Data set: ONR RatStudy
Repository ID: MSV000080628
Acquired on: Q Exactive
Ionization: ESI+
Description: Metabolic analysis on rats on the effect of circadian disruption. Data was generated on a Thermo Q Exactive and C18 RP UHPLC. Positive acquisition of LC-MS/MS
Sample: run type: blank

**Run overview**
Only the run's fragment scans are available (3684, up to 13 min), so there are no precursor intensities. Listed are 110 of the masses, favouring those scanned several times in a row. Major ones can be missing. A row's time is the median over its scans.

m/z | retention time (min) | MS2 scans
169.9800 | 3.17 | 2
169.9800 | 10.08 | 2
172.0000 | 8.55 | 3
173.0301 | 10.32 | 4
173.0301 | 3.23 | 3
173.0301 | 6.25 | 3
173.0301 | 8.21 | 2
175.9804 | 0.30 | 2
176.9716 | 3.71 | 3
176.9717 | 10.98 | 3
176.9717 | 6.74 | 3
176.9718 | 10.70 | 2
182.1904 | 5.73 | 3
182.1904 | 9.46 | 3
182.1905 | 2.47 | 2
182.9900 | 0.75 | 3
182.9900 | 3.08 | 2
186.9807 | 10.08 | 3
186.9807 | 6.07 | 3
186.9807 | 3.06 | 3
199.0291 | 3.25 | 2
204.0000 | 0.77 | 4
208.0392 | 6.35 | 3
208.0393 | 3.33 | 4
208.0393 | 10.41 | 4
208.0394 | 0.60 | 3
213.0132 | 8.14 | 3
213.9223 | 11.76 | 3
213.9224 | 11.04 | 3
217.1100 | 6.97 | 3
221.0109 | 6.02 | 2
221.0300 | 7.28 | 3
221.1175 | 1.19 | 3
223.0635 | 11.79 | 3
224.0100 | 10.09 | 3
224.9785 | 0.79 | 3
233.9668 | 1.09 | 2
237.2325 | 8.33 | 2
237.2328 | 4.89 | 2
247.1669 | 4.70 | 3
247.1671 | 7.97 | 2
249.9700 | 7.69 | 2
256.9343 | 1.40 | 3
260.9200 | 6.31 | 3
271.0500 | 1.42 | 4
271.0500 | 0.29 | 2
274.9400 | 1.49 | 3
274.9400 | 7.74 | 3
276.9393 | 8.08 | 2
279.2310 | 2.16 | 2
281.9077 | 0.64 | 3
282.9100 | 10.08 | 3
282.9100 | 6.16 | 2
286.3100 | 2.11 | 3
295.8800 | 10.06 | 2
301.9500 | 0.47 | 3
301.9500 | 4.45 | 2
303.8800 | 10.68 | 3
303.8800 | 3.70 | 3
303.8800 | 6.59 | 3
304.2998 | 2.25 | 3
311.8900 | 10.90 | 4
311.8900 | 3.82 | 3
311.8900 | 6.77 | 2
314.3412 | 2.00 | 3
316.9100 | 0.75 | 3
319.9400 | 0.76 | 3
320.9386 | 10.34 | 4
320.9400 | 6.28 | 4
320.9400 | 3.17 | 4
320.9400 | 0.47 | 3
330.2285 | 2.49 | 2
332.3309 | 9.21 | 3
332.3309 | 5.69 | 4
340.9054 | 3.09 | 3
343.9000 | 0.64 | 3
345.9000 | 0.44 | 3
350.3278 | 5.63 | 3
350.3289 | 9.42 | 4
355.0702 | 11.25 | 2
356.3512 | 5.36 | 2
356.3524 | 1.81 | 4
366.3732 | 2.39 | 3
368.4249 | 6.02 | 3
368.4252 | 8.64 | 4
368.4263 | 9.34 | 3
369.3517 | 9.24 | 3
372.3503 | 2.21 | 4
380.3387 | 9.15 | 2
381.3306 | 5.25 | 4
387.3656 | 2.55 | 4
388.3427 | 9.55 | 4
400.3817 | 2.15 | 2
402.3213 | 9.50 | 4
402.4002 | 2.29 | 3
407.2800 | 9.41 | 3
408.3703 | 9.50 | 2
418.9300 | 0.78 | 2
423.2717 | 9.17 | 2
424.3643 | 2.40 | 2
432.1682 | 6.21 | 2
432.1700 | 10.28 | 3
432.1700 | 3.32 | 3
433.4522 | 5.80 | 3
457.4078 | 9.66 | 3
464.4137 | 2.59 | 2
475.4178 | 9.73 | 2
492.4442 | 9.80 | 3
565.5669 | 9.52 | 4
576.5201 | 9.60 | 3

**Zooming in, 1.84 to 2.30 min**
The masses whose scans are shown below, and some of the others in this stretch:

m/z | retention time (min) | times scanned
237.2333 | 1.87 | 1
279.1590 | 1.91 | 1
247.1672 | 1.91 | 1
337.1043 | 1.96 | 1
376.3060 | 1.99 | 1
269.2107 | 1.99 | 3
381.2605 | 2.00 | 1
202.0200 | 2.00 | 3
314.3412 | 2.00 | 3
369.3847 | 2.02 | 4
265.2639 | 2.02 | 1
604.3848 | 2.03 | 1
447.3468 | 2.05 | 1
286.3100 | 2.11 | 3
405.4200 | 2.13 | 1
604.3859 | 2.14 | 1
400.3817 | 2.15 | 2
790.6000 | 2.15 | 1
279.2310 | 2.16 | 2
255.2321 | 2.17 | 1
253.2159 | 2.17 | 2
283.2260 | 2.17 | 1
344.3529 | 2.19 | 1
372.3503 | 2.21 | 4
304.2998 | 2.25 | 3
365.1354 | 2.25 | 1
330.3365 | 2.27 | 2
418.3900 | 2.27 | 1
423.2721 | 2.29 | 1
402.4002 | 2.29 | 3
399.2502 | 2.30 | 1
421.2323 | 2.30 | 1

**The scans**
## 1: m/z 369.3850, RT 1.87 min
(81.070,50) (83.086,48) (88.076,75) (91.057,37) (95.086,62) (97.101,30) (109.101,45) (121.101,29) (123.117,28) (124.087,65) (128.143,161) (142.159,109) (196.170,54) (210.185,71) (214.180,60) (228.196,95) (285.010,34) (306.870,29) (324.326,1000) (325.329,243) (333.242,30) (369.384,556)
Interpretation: Tentative composition C23H49N2O+.
Peak formulas, by exact mass:
- 81.070 C6H9+
- 83.086 C6H11+
- 88.076 C4H10NO+
- 95.086 C7H11+
- 109.101 C8H13+
- 128.143 C8H18N+
- 142.159 C9H20N+
- 196.170 C12H22NO+
- 324.326 C21H42NO+
- 369.384 C23H49N2O+ (precursor)

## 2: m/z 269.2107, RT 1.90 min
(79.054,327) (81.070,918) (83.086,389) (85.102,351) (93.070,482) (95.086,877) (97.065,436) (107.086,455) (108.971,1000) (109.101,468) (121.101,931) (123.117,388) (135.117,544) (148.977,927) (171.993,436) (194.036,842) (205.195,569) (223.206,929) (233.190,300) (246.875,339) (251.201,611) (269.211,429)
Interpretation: Tentative composition C16H29O3+.
Peak formulas, by exact mass:
- 79.054 C6H7+
- 81.070 C6H9+
- 83.086 C6H11+
- 85.102 C6H13+
- 93.070 C7H9+
- 95.086 C7H11+
- 97.065 C6H9O+
- 107.086 C8H11+
- 109.101 C8H13+
- 121.101 C9H13+
- 123.117 C9H15+
- 135.117 C10H15+
- 205.195 C15H25+
- 223.206 C15H27O+
- 233.190 C16H25O+
- 251.201 C16H27O2+
- 269.211 C16H29O3+ (precursor)

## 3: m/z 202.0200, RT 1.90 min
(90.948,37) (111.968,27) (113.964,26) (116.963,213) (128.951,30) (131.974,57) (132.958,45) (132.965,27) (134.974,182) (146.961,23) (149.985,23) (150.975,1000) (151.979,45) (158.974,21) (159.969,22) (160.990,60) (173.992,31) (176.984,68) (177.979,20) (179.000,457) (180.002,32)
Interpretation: Reads as inorganic or metal-containing ion.

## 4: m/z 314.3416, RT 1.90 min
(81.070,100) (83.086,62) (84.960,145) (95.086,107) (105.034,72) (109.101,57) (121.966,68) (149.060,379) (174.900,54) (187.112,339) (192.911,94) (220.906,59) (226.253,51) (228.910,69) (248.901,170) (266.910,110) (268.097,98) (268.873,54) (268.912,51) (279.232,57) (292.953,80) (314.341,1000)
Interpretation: Unassigned.

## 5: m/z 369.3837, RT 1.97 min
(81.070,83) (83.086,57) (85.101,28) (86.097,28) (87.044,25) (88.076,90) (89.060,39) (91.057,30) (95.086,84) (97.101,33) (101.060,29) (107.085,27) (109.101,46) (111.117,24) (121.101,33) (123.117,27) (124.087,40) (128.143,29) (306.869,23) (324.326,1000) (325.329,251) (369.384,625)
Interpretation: [M+H]+ of C23H48N2O; a weak lead is Stearamidopropyl dimethylamine, CCCCCCCCCCCCCCCCCC(=O)NCCCN(C)C or something close to it.
Ranked candidates for C23H48N2O [M+H]+:
- Stearamidopropyl dimethylamine, CCCCCCCCCCCCCCCCCC(=O)NCCCN(C)C (43%)
- N-[3-(dimethylamino)propyl]-16-methylheptadecanamide, CC(C)CCCCCCCCCCCCCCC(=O)NCCCN(C)C (3%)
- something else (54%)
Peak formulas, by exact mass:
- 81.070 C6H9+
- 83.086 C6H11+
- 88.076 C4H10NO+
- 95.086 C7H11+
- 109.101 C8H13+
- 324.326 C21H42NO+
- 369.384 C23H49N2O+ (precursor)

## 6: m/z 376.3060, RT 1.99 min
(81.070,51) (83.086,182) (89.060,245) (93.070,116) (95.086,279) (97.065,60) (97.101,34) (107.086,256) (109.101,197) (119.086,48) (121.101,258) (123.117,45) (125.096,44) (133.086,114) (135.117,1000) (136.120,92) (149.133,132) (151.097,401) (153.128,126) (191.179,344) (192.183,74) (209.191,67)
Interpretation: C20H42NO5+; most likely C20H38O5 as [M+NH4]+. No structure assigned.
Peak formulas, by exact mass:
- 81.070 C6H9+
- 83.086 C6H11+
- 93.070 C7H9+
- 95.086 C7H11+
- 97.065 C6H9O+
- 107.086 C8H11+
- 109.101 C8H13+
- 119.086 C9H11+
- 121.101 C9H13+
- 123.117 C9H15+
- 125.096 C8H13O+
- 135.117 C10H15+
- 149.133 C11H17+
- 151.097 C6H15O4+
- 153.128 C10H17O+
- 191.179 C14H23+

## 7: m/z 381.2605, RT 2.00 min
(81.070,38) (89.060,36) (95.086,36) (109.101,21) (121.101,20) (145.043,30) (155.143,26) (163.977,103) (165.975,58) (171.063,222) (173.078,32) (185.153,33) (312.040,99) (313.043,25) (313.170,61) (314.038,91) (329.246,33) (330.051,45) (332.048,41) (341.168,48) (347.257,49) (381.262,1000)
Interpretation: Appears at about the same time as scan 6, and together they fit one molecule, C20H38O5, as [M+NH4]+ there and [M+Na]+ here. That would make the ion C20H38NaO5+.

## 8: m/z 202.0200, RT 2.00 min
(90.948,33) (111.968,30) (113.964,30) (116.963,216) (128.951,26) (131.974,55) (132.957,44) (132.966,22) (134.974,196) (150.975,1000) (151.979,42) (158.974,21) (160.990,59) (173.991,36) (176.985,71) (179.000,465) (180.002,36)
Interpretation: Reads as inorganic or metal-containing ion.

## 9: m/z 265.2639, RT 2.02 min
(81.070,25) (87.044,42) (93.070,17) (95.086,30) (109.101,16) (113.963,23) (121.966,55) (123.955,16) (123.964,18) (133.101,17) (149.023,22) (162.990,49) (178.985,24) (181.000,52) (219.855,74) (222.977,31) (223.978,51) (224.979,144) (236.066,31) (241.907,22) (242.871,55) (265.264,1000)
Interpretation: No annotation.

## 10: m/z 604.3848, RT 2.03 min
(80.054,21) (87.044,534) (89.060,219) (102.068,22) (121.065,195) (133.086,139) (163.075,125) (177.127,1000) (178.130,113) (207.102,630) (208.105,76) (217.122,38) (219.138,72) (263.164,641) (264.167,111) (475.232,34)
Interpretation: [M+NH4]+ of C34H50O8: Cc1cc(CCC(=O)OCCOCCOCCOC(=O)CCc2cc(C)c(O)c(C(C)(C)C)c2)cc(C(C)(C)C)c1O, or an isomer much like it. Likely class: Benzene and substituted derivatives.
Ranked candidates for C34H50O8 [M+NH4]+:
- Cc1cc(CCC(=O)OCCOCCOCCOC(=O)CCc2cc(C)c(O)c(C(C)(C)C)c2)cc(C(C)(C)C)c1O (42%)
- something else (58%)
Peak formulas, by exact mass:
- 87.044 C4H7O2+
- 121.065 C8H9O+
- 163.075 C10H11O2+
- 177.127 C12H17O+
- 207.102 C12H15O3+
- 219.138 C14H19O2+
- 263.164 C16H23O3+

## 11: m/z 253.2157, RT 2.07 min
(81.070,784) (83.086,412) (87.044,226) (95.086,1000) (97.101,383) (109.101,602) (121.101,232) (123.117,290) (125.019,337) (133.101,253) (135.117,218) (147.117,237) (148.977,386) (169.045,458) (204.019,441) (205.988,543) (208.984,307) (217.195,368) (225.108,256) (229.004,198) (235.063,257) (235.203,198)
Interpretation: Ion formula C16H29O2+; adduct and structure open.
Peak formulas, by exact mass:
- 81.070 C6H9+
- 83.086 C6H11+
- 87.044 C4H7O2+
- 95.086 C7H11+
- 97.101 C7H13+
- 109.101 C8H13+
- 121.101 C9H13+
- 123.117 C9H15+
- 133.101 C10H13+
- 135.117 C10H15+
- 217.195 C16H25+

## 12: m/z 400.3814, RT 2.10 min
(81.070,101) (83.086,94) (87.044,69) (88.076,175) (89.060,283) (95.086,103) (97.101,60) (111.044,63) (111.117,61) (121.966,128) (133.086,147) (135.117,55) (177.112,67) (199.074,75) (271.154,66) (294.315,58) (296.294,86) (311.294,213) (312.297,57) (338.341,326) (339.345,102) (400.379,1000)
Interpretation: Tentative composition C24H50NO3+. The call may need more than this one scan.
Ranked candidates for C24H50NO3 [M]+:
- 2-hydroxyethyl-dimethyl-(2-octadecanoyloxyethyl)azanium, CCCCCCCCCCCCCCCCCC(=O)OCC[N+](C)(C)CCO (28%)
- something else (72%)
Peak formulas, by exact mass:
- 81.070 C6H9+
- 83.086 C6H11+
- 87.044 C4H7O2+
- 88.076 C4H10NO+
- 95.086 C7H11+
- 97.101 C7H13+
- 111.044 C6H7O2+
- 111.117 C8H15+
- 135.117 C10H15+
- 294.315 C20H40N+
- 296.294 C19H38NO+
- 311.294 C20H39O2+
- 338.341 C22H44NO+
- 400.379 C24H50NO3+ (precursor)

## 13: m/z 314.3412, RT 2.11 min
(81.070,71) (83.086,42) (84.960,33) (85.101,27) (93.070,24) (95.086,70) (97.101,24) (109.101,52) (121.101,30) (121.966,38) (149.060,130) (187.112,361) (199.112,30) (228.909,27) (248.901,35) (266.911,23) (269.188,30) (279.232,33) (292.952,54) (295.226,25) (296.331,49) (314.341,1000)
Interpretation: Mass differences fit H2O to 296.331.

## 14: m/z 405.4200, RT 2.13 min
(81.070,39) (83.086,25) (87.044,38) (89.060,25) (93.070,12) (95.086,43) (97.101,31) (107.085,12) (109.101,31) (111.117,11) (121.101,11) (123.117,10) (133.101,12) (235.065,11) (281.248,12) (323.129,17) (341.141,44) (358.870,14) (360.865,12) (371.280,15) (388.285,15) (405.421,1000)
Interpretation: Unassigned.

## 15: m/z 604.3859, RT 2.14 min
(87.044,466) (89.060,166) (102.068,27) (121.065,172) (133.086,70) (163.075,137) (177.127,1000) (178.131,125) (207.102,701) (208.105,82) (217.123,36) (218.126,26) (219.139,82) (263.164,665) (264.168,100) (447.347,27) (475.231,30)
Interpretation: [M+NH4]+ of C34H50O8: Cc1cc(CCC(=O)OCCOCCOCCOC(=O)CCc2cc(C)c(O)c(C(C)(C)C)c2)cc(C(C)(C)C)c1O, or an isomer much like it.
Ranked candidates for C34H50O8 [M+NH4]+:
- Cc1cc(CCC(=O)OCCOCCOCCOC(=O)CCc2cc(C)c(O)c(C(C)(C)C)c2)cc(C(C)(C)C)c1O (43%)
- something else (57%)
Peak formulas, by exact mass:
- 87.044 C4H7O2+
- 121.065 C8H9O+
- 163.075 C10H11O2+
- 177.127 C12H17O+
- 207.102 C12H15O3+
- 219.139 C14H19O2+
- 263.164 C16H23O3+

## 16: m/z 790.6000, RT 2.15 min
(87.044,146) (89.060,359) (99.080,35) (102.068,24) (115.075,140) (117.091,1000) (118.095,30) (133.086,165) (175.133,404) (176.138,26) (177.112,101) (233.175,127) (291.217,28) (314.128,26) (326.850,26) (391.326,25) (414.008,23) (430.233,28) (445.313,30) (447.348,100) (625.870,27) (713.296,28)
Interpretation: Unknown.

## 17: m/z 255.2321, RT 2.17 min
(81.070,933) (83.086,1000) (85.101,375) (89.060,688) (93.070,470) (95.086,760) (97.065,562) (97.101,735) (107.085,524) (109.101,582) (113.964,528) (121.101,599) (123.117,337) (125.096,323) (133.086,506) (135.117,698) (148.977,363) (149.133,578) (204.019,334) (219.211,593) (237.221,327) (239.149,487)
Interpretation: Ion formula C16H31O2+; adduct and structure open. Likely class: Fatty Acyls.
Peak formulas, by exact mass:
- 81.070 C6H9+
- 83.086 C6H11+
- 85.101 C6H13+
- 93.070 C7H9+
- 95.086 C7H11+
- 97.065 C6H9O+
- 97.101 C7H13+
- 107.085 C8H11+
- 109.101 C8H13+
- 121.101 C9H13+
- 123.117 C9H15+
- 125.096 C8H13O+
- 135.117 C10H15+
- 219.211 C16H27+
- 237.221 C16H29O+

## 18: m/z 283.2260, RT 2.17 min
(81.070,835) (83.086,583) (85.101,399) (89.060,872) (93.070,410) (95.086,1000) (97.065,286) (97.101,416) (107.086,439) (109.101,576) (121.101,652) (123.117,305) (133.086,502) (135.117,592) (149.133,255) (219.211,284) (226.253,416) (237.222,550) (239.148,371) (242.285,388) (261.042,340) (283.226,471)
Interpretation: Tentative composition C17H31O3+.
Ranked candidates for C17H30O3 [M+H]+:
- 3-tridecyloxolane-2,5-dione, CCCCCCCCCCCCCC1CC(=O)OC1=O (6%)
- 3-dodecyloxane-2,6-dione, CCCCCCCCCCCCC1CCC(=O)OC1=O (5%)
- something else (89%)
Peak formulas, by exact mass:
- 81.070 C6H9+
- 83.086 C6H11+
- 85.101 C6H13+
- 93.070 C7H9+
- 95.086 C7H11+
- 97.065 C6H9O+
- 97.101 C7H13+
- 107.086 C8H11+
- 109.101 C8H13+
- 121.101 C9H13+
- 123.117 C9H15+
- 135.117 C10H15+
- 149.133 C11H17+
- 219.211 C16H27+
- 237.222 C16H29O+
- 283.226 C17H31O3+ (precursor)

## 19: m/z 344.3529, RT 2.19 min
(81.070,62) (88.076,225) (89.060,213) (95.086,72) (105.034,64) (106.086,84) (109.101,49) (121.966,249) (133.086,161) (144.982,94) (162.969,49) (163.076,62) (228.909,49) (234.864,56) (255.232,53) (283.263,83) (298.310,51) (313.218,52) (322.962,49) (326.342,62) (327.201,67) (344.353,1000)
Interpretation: Mass differences fit H2O to 326.342, C2H6O to 298.310.

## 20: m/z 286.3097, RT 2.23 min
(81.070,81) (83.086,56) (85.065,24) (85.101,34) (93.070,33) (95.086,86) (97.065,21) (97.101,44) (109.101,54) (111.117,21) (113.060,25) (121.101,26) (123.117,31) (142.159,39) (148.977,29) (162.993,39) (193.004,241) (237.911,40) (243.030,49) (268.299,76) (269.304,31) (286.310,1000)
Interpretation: C18H40NO+; most likely C18H39NO as [M+H]+. No structure assigned.

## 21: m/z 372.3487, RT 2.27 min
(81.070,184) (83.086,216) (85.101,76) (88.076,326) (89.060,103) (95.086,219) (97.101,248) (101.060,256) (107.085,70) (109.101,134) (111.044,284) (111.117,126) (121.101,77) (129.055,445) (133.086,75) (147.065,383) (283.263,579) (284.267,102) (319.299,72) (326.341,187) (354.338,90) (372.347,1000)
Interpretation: Tentative composition C22H46NO3+. The call may need more than this one scan.
Peak formulas, by exact mass:
- 81.070 C6H9+
- 83.086 C6H11+
- 85.101 C6H13+
- 95.086 C7H11+
- 97.101 C7H13+
- 101.060 C5H9O2+
- 107.085 C8H11+
- 109.101 C8H13+
- 111.044 C6H7O2+
- 111.117 C8H15+
- 121.101 C9H13+
- 129.055 C6H9O3+
- 283.263 C18H35O2+
- 319.299 C22H39O+
- 326.341 C21H44NO+
- 354.338 C22H44NO2+
- 372.347 C22H46NO3+ (precursor)

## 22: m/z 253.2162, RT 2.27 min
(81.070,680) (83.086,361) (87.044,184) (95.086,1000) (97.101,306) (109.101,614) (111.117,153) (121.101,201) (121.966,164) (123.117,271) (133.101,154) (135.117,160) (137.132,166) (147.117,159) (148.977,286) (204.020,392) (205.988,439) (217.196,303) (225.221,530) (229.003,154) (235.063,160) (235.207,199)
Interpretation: Ion formula C16H29O2+; adduct and structure open.
Peak formulas, by exact mass:
- 81.070 C6H9+
- 83.086 C6H11+
- 87.044 C4H7O2+
- 95.086 C7H11+
- 97.101 C7H13+
- 109.101 C8H13+
- 111.117 C8H15+
- 121.101 C9H13+
- 123.117 C9H15+
- 133.101 C10H13+
- 135.117 C10H15+
- 137.132 C10H17+
- 217.196 C16H25+
- 225.221 C15H29O+
- 235.207 C16H27O+

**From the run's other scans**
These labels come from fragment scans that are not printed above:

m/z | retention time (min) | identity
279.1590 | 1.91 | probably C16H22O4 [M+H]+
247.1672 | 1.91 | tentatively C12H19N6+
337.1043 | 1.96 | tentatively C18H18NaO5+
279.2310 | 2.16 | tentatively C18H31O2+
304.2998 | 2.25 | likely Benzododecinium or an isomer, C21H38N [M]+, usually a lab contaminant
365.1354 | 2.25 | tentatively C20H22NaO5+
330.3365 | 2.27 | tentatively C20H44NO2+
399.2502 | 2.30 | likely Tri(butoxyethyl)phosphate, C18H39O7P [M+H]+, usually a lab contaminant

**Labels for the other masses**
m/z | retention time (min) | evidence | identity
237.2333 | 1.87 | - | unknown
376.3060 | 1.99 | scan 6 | probably C20H38O5 [M+NH4]+
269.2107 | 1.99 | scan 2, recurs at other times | tentatively C16H29O3+ (perhaps background, or a peak's tail)
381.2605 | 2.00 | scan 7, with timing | probably [M+Na]+ of the molecule that gives 376.3060 (C20H38O5)
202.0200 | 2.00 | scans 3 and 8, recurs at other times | probably an inorganic or metal-containing ion (perhaps background, or a peak's tail)
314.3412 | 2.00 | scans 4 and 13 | unknown
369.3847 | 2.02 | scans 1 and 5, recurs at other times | tentatively Stearamidopropyl dimethylamine or an isomer, C23H48N2O [M+H]+, usually a lab contaminant (perhaps background, or a peak's tail)
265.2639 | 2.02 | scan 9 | unknown
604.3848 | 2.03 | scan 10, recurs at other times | Cc1cc(CCC(=O)OCCOCCOCCOC(=O)CCc2cc(C)c(O)c(C(C)(C)C)c2)cc(C(C)(C)C)c1O or an isomer, C34H50O8 [M+NH4]+, usually a lab contaminant (perhaps background, or a peak's tail)
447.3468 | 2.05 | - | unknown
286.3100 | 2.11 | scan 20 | probably C18H39NO [M+H]+
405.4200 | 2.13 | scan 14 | unknown
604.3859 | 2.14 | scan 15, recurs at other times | Cc1cc(CCC(=O)OCCOCCOCCOC(=O)CCc2cc(C)c(O)c(C(C)(C)C)c2)cc(C(C)(C)C)c1O or an isomer, C34H50O8 [M+NH4]+, usually a lab contaminant (perhaps background, or a peak's tail)
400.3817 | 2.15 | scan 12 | tentatively C24H50NO3+
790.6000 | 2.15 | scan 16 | unknown
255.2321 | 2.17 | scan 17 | C16H31O2+
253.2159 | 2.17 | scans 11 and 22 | C16H29O2+
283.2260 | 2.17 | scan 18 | tentatively C17H31O3+
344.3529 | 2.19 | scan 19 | unknown
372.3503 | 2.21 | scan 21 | tentatively C22H46NO3+
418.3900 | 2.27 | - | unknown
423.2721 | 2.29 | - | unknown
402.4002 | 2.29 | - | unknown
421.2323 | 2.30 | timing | probably [M+Na]+ of the molecule that gives 399.2502 (likely Tri(butoxyethyl)phosphate), usually a lab contaminant

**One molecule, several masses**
- At 1.99 min, 2 masses probably come from one molecule, C20H38O5: 376.3060 [M+NH4]+ and 381.2605 [M+Na]+.
- At 2.30 min, 2 masses probably come from one molecule, likely Tri(butoxyethyl)phosphate (C18H39O7P), usually a lab contaminant: 399.2502 [M+H]+ and 421.2323 [M+Na]+.